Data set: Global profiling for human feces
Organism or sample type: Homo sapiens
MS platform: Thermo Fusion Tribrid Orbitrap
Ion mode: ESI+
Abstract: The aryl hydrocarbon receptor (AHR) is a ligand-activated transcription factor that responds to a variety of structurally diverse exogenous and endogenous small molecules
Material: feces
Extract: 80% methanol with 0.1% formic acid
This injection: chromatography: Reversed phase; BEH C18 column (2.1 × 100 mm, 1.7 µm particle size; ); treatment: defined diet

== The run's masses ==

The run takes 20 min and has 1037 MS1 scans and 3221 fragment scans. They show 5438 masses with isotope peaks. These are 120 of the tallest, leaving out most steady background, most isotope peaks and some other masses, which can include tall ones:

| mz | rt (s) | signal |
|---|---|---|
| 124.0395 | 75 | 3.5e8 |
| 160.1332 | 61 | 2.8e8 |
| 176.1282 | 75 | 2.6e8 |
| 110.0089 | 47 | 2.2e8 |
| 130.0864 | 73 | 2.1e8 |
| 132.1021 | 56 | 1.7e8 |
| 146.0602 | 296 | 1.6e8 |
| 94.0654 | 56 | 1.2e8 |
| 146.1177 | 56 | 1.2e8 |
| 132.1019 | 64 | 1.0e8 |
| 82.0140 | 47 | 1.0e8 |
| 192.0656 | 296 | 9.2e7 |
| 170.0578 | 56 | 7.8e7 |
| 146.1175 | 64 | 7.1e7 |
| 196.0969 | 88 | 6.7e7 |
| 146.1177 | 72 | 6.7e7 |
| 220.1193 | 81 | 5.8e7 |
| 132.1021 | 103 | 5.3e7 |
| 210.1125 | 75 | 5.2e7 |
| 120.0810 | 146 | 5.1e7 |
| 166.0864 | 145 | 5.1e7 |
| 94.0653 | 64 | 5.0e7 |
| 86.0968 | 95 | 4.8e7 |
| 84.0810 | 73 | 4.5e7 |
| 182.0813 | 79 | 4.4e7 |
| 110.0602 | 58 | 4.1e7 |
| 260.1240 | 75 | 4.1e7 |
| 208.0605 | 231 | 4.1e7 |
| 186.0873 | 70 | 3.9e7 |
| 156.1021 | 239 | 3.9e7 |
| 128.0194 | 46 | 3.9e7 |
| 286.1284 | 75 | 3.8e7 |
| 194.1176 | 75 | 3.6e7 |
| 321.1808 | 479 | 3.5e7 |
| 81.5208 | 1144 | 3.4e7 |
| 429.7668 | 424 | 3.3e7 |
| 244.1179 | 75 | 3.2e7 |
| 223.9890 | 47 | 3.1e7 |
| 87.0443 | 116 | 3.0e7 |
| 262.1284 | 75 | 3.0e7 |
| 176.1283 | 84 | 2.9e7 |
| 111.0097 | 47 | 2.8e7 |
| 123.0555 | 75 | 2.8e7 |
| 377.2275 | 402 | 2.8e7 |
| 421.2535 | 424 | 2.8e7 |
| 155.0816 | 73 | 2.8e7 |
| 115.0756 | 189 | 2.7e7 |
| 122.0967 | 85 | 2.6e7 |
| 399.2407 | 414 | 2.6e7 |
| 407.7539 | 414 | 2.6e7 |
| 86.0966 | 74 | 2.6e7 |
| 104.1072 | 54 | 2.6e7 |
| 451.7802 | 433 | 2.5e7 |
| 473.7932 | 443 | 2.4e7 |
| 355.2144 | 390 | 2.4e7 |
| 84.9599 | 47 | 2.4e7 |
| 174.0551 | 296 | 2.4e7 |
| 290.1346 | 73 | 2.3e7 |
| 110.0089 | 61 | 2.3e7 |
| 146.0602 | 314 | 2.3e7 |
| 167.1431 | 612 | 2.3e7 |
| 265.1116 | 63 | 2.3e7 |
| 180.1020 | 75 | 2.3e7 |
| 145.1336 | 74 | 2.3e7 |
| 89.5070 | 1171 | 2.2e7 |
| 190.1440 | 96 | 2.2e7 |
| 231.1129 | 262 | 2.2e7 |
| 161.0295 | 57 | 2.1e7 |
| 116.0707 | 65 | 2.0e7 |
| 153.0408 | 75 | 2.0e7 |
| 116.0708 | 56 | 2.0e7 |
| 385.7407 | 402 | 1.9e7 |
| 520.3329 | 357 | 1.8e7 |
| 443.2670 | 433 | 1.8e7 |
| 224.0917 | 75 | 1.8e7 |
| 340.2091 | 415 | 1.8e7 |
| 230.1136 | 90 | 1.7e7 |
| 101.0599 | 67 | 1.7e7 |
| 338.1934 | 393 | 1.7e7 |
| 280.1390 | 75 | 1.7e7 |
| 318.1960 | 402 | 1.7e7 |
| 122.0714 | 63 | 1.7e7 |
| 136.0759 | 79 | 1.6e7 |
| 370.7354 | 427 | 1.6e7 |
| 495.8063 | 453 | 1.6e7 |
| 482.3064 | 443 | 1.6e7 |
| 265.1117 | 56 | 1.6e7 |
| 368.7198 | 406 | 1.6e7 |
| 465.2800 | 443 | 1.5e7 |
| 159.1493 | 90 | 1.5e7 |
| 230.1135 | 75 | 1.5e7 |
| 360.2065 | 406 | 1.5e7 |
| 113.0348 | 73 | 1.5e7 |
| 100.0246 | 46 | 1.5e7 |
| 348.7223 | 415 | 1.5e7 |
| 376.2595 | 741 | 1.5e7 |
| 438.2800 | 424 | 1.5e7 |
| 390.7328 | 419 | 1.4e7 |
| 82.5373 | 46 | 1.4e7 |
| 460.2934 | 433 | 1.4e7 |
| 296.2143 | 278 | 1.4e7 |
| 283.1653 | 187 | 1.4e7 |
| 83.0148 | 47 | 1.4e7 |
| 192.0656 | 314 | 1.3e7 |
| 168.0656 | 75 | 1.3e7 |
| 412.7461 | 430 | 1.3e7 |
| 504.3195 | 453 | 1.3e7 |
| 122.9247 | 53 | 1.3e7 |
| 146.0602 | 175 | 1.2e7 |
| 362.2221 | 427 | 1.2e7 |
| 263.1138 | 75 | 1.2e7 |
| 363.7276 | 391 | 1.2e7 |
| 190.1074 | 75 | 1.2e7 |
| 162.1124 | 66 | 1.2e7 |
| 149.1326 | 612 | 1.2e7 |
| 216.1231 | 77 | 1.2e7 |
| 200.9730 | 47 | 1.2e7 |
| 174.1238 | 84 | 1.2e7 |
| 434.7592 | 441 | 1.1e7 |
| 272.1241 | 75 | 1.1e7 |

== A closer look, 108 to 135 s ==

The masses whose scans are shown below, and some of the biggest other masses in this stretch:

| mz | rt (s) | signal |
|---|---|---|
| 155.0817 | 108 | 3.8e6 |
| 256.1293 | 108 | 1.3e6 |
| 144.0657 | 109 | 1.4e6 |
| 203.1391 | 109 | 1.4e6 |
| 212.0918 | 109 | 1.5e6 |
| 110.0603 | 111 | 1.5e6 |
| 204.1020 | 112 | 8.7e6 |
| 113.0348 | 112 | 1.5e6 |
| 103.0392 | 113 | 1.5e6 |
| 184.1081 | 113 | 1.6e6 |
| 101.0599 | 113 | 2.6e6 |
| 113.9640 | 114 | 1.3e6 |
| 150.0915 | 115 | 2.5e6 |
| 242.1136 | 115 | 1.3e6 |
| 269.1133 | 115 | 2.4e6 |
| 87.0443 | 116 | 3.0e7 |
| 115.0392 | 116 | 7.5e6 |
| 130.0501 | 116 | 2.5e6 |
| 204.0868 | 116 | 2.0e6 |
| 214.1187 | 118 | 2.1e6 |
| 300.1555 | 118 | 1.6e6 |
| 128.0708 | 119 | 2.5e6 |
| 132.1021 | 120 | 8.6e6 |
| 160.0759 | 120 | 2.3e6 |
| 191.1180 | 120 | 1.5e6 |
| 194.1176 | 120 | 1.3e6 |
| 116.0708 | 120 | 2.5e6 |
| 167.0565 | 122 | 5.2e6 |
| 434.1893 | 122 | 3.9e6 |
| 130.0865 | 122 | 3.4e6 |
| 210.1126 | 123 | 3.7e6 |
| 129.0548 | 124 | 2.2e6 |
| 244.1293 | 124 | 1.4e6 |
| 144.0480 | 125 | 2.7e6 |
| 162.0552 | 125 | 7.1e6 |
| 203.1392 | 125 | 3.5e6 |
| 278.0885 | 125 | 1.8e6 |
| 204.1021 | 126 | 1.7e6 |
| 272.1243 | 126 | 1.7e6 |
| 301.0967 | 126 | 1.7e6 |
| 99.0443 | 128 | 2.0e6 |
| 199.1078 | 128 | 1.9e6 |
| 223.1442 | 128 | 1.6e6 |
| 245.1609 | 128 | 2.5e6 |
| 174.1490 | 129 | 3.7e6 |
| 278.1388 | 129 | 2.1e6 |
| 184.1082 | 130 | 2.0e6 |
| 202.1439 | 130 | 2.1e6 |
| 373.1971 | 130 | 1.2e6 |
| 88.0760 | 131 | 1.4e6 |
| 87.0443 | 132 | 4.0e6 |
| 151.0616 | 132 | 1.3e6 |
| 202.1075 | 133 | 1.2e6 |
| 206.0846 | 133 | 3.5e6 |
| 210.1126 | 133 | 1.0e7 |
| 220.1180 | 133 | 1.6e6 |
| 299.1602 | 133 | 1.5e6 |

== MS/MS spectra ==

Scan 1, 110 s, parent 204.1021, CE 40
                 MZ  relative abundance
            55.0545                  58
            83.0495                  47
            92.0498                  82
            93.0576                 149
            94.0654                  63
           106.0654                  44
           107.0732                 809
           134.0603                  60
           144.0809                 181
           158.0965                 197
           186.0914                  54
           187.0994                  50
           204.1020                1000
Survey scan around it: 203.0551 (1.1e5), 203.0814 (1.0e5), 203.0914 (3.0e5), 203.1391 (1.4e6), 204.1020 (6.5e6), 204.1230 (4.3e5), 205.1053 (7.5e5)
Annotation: Ion formula C12H14NO2+; adduct and structure open.

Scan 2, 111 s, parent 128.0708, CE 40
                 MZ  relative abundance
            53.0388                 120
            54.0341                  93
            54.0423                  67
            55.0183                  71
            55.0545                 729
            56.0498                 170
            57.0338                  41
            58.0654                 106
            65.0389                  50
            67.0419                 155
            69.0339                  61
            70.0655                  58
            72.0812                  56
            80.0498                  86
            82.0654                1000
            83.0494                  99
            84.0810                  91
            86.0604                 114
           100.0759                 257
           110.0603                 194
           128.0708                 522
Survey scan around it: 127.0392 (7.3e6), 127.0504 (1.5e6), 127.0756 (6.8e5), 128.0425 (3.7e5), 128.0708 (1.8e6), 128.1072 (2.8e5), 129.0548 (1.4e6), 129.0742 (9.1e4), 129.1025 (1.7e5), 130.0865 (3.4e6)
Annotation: Ion formula C6H10NO2+; adduct and structure open.

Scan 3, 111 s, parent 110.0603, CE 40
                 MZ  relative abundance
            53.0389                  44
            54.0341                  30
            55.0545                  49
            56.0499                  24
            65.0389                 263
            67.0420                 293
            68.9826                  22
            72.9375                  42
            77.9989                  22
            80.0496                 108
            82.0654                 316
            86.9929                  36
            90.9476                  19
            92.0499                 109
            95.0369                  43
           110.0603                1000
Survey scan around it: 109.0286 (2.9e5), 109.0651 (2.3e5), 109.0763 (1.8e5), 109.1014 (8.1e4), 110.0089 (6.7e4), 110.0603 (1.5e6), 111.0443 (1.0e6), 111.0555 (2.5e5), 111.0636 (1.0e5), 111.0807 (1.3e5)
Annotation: Ion formula C6H8NO+; adduct and structure open.

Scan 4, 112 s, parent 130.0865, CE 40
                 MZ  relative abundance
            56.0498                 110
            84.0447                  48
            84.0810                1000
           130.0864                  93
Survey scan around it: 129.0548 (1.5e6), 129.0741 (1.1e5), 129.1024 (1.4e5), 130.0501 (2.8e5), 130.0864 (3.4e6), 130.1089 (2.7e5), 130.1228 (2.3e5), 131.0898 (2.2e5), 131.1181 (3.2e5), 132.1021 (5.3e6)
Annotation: Ion C6H12NO2+, likely [M+H]+ of C6H11NO2; structure open.
Ranked candidates for C6H11NO2 [M+H]+:
- Pipecolic acid, O=C(O)C1CCCCN1 (0.38)
- cycloleucine, NC1(C(=O)O)CCCC1 (0.04)
- N-Methyl-L-proline, CN1CCCC1C(=O)O (0.04)
- none of these (0.54)

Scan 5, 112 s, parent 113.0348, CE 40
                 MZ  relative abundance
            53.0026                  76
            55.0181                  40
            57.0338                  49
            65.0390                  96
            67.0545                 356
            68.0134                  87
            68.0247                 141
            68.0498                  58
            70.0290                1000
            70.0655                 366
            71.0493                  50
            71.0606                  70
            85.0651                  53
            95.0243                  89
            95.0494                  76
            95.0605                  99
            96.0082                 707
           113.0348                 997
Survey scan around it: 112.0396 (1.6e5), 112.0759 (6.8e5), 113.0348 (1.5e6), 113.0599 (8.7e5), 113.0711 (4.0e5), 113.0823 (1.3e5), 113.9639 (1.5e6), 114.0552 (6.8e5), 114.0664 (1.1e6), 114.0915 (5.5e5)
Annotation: Ion C4H5N2O2+, likely [M+H]+ of C4H4N2O2; structure open. Class: Diazines.
Ranked candidates for C4H4N2O2 [M+H]+:
- Uracil, O=c1cc[nH]c(=O)[nH]1 (0.19)
- 4-iminooxazin-3-one, N=c1cco[nH]c1=O (0.10)
- none of these (0.71)

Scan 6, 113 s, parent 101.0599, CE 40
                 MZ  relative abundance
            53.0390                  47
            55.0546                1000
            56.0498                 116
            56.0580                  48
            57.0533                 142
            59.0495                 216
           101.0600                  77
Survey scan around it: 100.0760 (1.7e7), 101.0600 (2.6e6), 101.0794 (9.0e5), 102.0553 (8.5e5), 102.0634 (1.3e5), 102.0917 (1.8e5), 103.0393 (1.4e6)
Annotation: Ion C5H9O2+, likely [M+H]+ of C5H8O2; structure open. Class: Lactones.
Ranked candidates for C5H8O2 [M+H]+:
- 5-valerolactone, O=C1CCCCO1 (0.34)
- pent-2-enoic acid, CCC=CC(=O)O (0.09)
- 4-ethyloxetan-2-one, CCC1CC(=O)O1 (0.05)
- none of these (0.52)

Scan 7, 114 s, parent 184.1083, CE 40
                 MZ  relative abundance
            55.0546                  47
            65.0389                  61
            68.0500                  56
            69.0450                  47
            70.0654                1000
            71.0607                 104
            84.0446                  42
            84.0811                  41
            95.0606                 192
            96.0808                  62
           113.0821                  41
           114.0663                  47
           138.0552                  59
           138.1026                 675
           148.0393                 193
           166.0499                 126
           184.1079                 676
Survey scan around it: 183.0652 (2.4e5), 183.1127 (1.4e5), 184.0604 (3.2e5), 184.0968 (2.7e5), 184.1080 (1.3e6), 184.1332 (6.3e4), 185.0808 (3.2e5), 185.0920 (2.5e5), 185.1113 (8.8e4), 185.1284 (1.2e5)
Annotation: Losses from the precursor: CH2O2 to 138.1026. Ion C8H14N3O2+, likely [M+H]+ of C8H13N3O2; structure open. Class: Carboxylic acids and derivatives.
Ranked candidates for C8H13N3O2 [M+H]+:
- 2-[2-(1H-imidazol-5-yl)ethylamino]propanoic acid, CC(NCCc1cnc[nH]1)C(=O)O (0.10)
- O=C(O)C1CCCN1C1=NCCN1 (in silico) (0.08)
- O=C(O)C1CCN2CCC=NC2N1 (0.04)
- 1,4,7-triazatricyclo[5.2.1.04,10]decane-10-carboxylic acid, O=C(O)C12N3CCN1CCN2CC3 (0.04)
- none of these (0.74)

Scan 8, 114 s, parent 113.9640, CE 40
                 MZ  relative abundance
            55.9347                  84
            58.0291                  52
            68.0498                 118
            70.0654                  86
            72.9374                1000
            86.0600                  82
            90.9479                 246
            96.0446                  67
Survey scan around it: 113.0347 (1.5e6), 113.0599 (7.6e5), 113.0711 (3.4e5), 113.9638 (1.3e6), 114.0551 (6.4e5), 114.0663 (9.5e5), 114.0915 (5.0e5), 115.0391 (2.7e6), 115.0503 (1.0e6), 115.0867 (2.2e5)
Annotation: Likely iron adduct ion: FeC2H4NO+. The spectrum may be mixed.

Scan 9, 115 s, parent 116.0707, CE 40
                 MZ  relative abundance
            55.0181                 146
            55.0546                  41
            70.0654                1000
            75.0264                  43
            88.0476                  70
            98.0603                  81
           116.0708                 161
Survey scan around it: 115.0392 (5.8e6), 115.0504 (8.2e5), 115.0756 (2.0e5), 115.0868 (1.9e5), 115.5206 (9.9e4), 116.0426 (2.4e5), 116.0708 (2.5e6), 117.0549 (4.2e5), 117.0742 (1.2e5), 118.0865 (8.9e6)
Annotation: Level 3: related to the [M+H]+ ion of 5-aminolevulinic acid, NCC(=O)CCC(=O)O, with -O (-15.9949 Da). Ion C5H10NO2+, neutral C5H9NO2. The link is tentative.

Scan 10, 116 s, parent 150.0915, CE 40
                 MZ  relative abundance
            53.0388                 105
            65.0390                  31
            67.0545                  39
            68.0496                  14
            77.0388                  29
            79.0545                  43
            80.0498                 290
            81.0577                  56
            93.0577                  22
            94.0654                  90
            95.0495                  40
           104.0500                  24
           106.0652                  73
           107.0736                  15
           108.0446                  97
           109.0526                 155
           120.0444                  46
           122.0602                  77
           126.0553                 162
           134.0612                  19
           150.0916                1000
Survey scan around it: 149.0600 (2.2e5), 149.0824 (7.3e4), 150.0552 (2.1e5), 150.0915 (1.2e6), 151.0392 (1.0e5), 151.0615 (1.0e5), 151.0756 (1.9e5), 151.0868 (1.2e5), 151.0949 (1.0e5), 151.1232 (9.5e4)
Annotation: Ion formula C9H12NO+; adduct and structure open.

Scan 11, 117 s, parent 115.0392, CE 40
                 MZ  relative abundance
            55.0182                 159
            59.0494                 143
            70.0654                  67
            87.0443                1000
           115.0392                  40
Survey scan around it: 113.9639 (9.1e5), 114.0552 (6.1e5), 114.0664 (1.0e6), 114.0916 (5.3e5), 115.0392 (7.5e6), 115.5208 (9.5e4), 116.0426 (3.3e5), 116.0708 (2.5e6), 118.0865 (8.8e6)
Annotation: Ion formula C5H7O3+; adduct and structure open.

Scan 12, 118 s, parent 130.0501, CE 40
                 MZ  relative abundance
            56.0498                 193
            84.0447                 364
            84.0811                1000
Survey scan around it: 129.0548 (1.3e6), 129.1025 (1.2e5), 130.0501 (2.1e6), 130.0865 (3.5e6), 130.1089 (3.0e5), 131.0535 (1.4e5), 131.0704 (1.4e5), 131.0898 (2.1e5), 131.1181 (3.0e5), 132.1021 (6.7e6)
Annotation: Losses from the precursor: CH2O2 to 84.0447. Ion C5H8NO3+, likely [M+H]+ of C5H7NO3; structure open. Much of the strong signal is not assigned to this ion. The spectrum may be mixed.

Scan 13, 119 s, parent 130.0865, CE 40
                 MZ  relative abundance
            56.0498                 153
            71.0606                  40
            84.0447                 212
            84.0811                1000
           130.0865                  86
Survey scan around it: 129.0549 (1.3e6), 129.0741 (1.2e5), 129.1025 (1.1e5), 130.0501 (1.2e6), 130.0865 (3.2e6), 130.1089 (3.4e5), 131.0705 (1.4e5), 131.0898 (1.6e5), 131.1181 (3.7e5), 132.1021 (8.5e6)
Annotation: Ion C6H12NO2+, likely [M+H]+ of C6H11NO2; structure open. Class: Carboxylic acids and derivatives.
Ranked candidates for C6H11NO2 [M+H]+:
- Pipecolic acid, O=C(O)C1CCCCN1 (0.38)
- cycloleucine, NC1(C(=O)O)CCCC1 (0.04)
- N-Methyl-L-proline, CN1CCCC1C(=O)O (0.04)
- none of these (0.54)

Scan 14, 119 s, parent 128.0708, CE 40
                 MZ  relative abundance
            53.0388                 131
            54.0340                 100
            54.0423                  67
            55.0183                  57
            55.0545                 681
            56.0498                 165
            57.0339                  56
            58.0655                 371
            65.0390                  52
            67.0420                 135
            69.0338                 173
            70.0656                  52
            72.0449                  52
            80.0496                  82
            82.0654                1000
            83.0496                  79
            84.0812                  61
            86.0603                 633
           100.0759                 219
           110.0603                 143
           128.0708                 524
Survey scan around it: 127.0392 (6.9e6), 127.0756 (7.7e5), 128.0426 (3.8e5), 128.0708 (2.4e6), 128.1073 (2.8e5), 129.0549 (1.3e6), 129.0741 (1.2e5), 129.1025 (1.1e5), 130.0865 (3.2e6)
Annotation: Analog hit: Alaremycin 2 | CC(=O)NC(C)C(=O)CCC(=O)O | [M+H-H2O]+ | delta -42.0106 | -C2H2O. Ion formula C6H10NO2+. The formula is firmer than the structure.

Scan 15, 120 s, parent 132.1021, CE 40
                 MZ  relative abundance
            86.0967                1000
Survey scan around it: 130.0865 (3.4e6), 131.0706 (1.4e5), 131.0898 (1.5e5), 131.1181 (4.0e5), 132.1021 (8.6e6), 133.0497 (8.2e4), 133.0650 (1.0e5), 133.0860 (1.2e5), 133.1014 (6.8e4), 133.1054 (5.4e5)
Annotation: Ion C6H14NO2+, likely [M+H]+ of C6H13NO2; structure open. Class: Carboxylic acids and derivatives.
Ranked candidates for C6H13NO2 [M+H]+:
- Leucine, CC(C)CC(N)C(=O)O (0.26)
- Isoleucine, CCC(C)C(N)C(=O)O (0.08)
- none of these (0.66)

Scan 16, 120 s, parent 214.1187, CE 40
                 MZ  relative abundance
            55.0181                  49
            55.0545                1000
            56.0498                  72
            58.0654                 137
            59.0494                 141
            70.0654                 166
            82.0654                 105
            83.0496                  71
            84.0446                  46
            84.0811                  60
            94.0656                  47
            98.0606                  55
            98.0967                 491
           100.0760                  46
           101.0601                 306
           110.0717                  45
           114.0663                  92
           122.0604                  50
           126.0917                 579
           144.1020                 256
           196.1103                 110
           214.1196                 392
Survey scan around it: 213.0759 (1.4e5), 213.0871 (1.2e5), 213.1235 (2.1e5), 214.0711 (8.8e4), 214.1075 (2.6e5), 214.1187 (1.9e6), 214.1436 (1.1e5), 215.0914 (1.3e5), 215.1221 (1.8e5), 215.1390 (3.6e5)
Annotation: Ion C9H16N3O3+, likely [M+H]+ of C9H15N3O3; structure open.

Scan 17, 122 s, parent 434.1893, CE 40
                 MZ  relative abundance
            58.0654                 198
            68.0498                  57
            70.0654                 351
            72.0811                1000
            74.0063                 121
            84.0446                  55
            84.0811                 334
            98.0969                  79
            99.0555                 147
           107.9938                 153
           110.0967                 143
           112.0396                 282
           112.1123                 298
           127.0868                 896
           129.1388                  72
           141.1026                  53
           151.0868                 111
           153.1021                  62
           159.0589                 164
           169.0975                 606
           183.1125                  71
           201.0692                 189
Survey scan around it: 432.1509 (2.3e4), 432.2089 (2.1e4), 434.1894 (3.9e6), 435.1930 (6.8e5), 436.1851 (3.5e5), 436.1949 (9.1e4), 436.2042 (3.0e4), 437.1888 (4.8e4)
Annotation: Tentative composition C17H32N5O4S2+.

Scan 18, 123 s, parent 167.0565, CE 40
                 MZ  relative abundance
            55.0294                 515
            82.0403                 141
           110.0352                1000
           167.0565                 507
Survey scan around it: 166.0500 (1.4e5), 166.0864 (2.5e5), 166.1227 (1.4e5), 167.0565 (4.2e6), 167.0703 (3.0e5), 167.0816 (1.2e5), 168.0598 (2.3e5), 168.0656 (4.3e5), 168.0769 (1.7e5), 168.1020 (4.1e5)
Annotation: [M+H]+ of C6H6N4O2; best candidate, uncertain: 1-Methylxanthine, Cn1c(=O)[nH]c2nc[nH]c2c1=O. Class: Imidazopyrimidines.
Ranked candidates for C6H6N4O2 [M+H]+:
- 1-Methylxanthine, Cn1c(=O)[nH]c2nc[nH]c2c1=O (0.67)
- none of these (0.33)

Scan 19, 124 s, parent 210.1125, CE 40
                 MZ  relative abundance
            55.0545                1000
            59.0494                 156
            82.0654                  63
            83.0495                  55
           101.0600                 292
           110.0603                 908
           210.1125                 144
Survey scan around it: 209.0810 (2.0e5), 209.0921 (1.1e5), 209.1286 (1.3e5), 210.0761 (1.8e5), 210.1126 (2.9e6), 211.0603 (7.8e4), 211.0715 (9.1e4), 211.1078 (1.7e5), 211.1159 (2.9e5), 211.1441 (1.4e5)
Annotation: Ion formula C11H16NO3+; adduct and structure open.
Ranked candidates for C11H15NO3 [M+H]+:
- 5-(4-methyl-2-oxo-1-pyridinyl)pentanoic acid, Cc1ccn(CCCCC(=O)O)c(=O)c1 (0.06)
- 5-(3-methyl-2-oxo-1-pyridinyl)pentanoic acid, Cc1cccn(CCCCC(=O)O)c1=O (0.04)
- none of these (0.90)

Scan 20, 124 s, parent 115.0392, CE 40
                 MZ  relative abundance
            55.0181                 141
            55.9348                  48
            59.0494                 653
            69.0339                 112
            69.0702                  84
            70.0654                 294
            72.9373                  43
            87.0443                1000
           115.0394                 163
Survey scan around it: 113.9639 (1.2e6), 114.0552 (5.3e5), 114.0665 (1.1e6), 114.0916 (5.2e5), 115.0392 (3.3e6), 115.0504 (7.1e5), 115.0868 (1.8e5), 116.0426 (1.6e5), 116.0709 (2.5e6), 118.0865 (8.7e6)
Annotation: The ion is best explained as C5H7O3+.

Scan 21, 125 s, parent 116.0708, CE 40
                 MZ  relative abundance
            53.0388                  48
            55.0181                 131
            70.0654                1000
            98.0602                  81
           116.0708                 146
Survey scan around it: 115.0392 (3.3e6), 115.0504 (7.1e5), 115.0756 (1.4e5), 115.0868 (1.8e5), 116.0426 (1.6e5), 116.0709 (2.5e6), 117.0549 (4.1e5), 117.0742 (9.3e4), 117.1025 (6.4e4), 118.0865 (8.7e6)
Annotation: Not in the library, but it fragments like 5-aminolevulinic acid (NCC(=O)CCC(=O)O) offset by -15.9949 = -O. So [M+H]+ of C5H9NO2. Likely change: one oxygen fewer (a deoxy form). Treat the relationship as a lead only.

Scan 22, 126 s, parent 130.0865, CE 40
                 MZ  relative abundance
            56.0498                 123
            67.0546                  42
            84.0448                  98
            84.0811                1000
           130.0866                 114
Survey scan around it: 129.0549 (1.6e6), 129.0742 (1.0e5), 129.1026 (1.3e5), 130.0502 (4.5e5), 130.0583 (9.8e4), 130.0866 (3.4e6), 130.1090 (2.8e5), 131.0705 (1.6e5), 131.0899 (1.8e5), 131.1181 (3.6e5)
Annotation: Ion C6H12NO2+, likely [M+H]+ of C6H11NO2; structure open. Class: Carboxylic acids and derivatives.
Ranked candidates for C6H11NO2 [M+H]+:
- Pipecolic acid, O=C(O)C1CCCCN1 (0.38)
- cycloleucine, NC1(C(=O)O)CCCC1 (0.04)
- N-Methyl-L-proline, CN1CCCC1C(=O)O (0.04)
- none of these (0.54)

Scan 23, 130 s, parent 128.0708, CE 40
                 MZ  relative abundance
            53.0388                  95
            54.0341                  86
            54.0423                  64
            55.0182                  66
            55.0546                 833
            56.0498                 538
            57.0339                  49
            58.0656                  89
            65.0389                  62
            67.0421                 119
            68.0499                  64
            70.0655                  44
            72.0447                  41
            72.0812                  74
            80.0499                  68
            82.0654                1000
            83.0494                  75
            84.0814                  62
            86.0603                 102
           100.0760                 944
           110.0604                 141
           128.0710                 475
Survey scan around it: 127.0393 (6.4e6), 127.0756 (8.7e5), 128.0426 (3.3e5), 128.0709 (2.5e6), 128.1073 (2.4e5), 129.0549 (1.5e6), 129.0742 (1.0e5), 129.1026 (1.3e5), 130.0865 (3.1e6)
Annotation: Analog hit: adipic acid | O=C(O)CCCCC(=O)O | [M+H-H2O]+ | delta -0.9840 | +HN -O. Ion formula C6H10NO2+. The scaffold is a hypothesis.

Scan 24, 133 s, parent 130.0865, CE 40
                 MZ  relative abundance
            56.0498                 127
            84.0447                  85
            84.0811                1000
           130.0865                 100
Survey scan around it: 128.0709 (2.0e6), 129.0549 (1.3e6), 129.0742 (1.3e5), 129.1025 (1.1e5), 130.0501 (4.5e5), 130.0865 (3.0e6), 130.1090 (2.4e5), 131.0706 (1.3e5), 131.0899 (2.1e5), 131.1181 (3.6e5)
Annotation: Ion C6H12NO2+, likely [M+H]+ of C6H11NO2; structure open. Class: Carboxylic acids and derivatives.
Ranked candidates for C6H11NO2 [M+H]+:
- Pipecolic acid, O=C(O)C1CCCCN1 (0.38)
- cycloleucine, NC1(C(=O)O)CCCC1 (0.04)
- N-Methyl-L-proline, CN1CCCC1C(=O)O (0.04)
- none of these (0.54)

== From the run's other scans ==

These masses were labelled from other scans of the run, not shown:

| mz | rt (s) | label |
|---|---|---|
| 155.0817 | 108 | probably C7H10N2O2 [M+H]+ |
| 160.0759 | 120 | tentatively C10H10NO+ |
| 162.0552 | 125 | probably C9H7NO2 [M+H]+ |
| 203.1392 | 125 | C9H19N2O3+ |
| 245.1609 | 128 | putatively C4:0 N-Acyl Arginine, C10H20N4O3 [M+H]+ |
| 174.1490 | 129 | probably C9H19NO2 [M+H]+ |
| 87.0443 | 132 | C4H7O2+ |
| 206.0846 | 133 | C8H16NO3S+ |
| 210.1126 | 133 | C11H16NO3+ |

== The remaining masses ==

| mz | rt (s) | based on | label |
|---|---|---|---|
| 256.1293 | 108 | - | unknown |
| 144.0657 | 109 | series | likely a PEG-type polymer or detergent, one of a series 44.026 Da apart in neutral mass |
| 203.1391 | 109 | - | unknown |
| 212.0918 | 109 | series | likely a PEG-type polymer or detergent, one of a series 44.026 Da apart in neutral mass |
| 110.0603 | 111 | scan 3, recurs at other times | C6H8NO+ (perhaps background, or a peak's tail) |
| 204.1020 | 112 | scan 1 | C12H14NO2+ |
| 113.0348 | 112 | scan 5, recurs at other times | probably C4H4N2O2 [M+H]+ (perhaps background, or a peak's tail) |
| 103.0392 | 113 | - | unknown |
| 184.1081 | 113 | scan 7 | probably C8H13N3O2 [M+H]+ |
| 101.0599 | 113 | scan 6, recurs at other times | probably C5H8O2 [M+H]+ (perhaps background, or a peak's tail) |
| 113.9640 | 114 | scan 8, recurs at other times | probably an iron adduct ion (perhaps background, or a peak's tail) |
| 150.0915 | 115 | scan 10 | C9H12NO+ |
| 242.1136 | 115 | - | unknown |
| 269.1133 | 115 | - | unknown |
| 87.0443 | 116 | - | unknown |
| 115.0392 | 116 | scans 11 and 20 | C5H7O3+ |
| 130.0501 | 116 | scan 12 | probably C5H7NO3 [M+H]+ (the spectrum may be mixed) |
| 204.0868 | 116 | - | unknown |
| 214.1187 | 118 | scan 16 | probably C9H15N3O3 [M+H]+ |
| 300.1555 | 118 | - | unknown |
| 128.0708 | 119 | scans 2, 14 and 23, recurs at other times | C6H10NO2+ (perhaps background, or a peak's tail) |
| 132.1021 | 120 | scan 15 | probably C6H13NO2 [M+H]+ |
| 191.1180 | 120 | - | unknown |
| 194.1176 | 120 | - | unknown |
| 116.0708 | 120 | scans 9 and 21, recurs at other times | probably C5H9NO2 [M+H]+ (perhaps background, or a peak's tail) |
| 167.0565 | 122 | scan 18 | tentatively 1-Methylxanthine, C6H6N4O2 [M+H]+ |
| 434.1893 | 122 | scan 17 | tentatively C17H32N5O4S2+ |
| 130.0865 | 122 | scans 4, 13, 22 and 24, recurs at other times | probably C6H11NO2 [M+H]+ (perhaps background, or a peak's tail) |
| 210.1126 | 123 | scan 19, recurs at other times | C11H16NO3+ (perhaps background, or a peak's tail) |
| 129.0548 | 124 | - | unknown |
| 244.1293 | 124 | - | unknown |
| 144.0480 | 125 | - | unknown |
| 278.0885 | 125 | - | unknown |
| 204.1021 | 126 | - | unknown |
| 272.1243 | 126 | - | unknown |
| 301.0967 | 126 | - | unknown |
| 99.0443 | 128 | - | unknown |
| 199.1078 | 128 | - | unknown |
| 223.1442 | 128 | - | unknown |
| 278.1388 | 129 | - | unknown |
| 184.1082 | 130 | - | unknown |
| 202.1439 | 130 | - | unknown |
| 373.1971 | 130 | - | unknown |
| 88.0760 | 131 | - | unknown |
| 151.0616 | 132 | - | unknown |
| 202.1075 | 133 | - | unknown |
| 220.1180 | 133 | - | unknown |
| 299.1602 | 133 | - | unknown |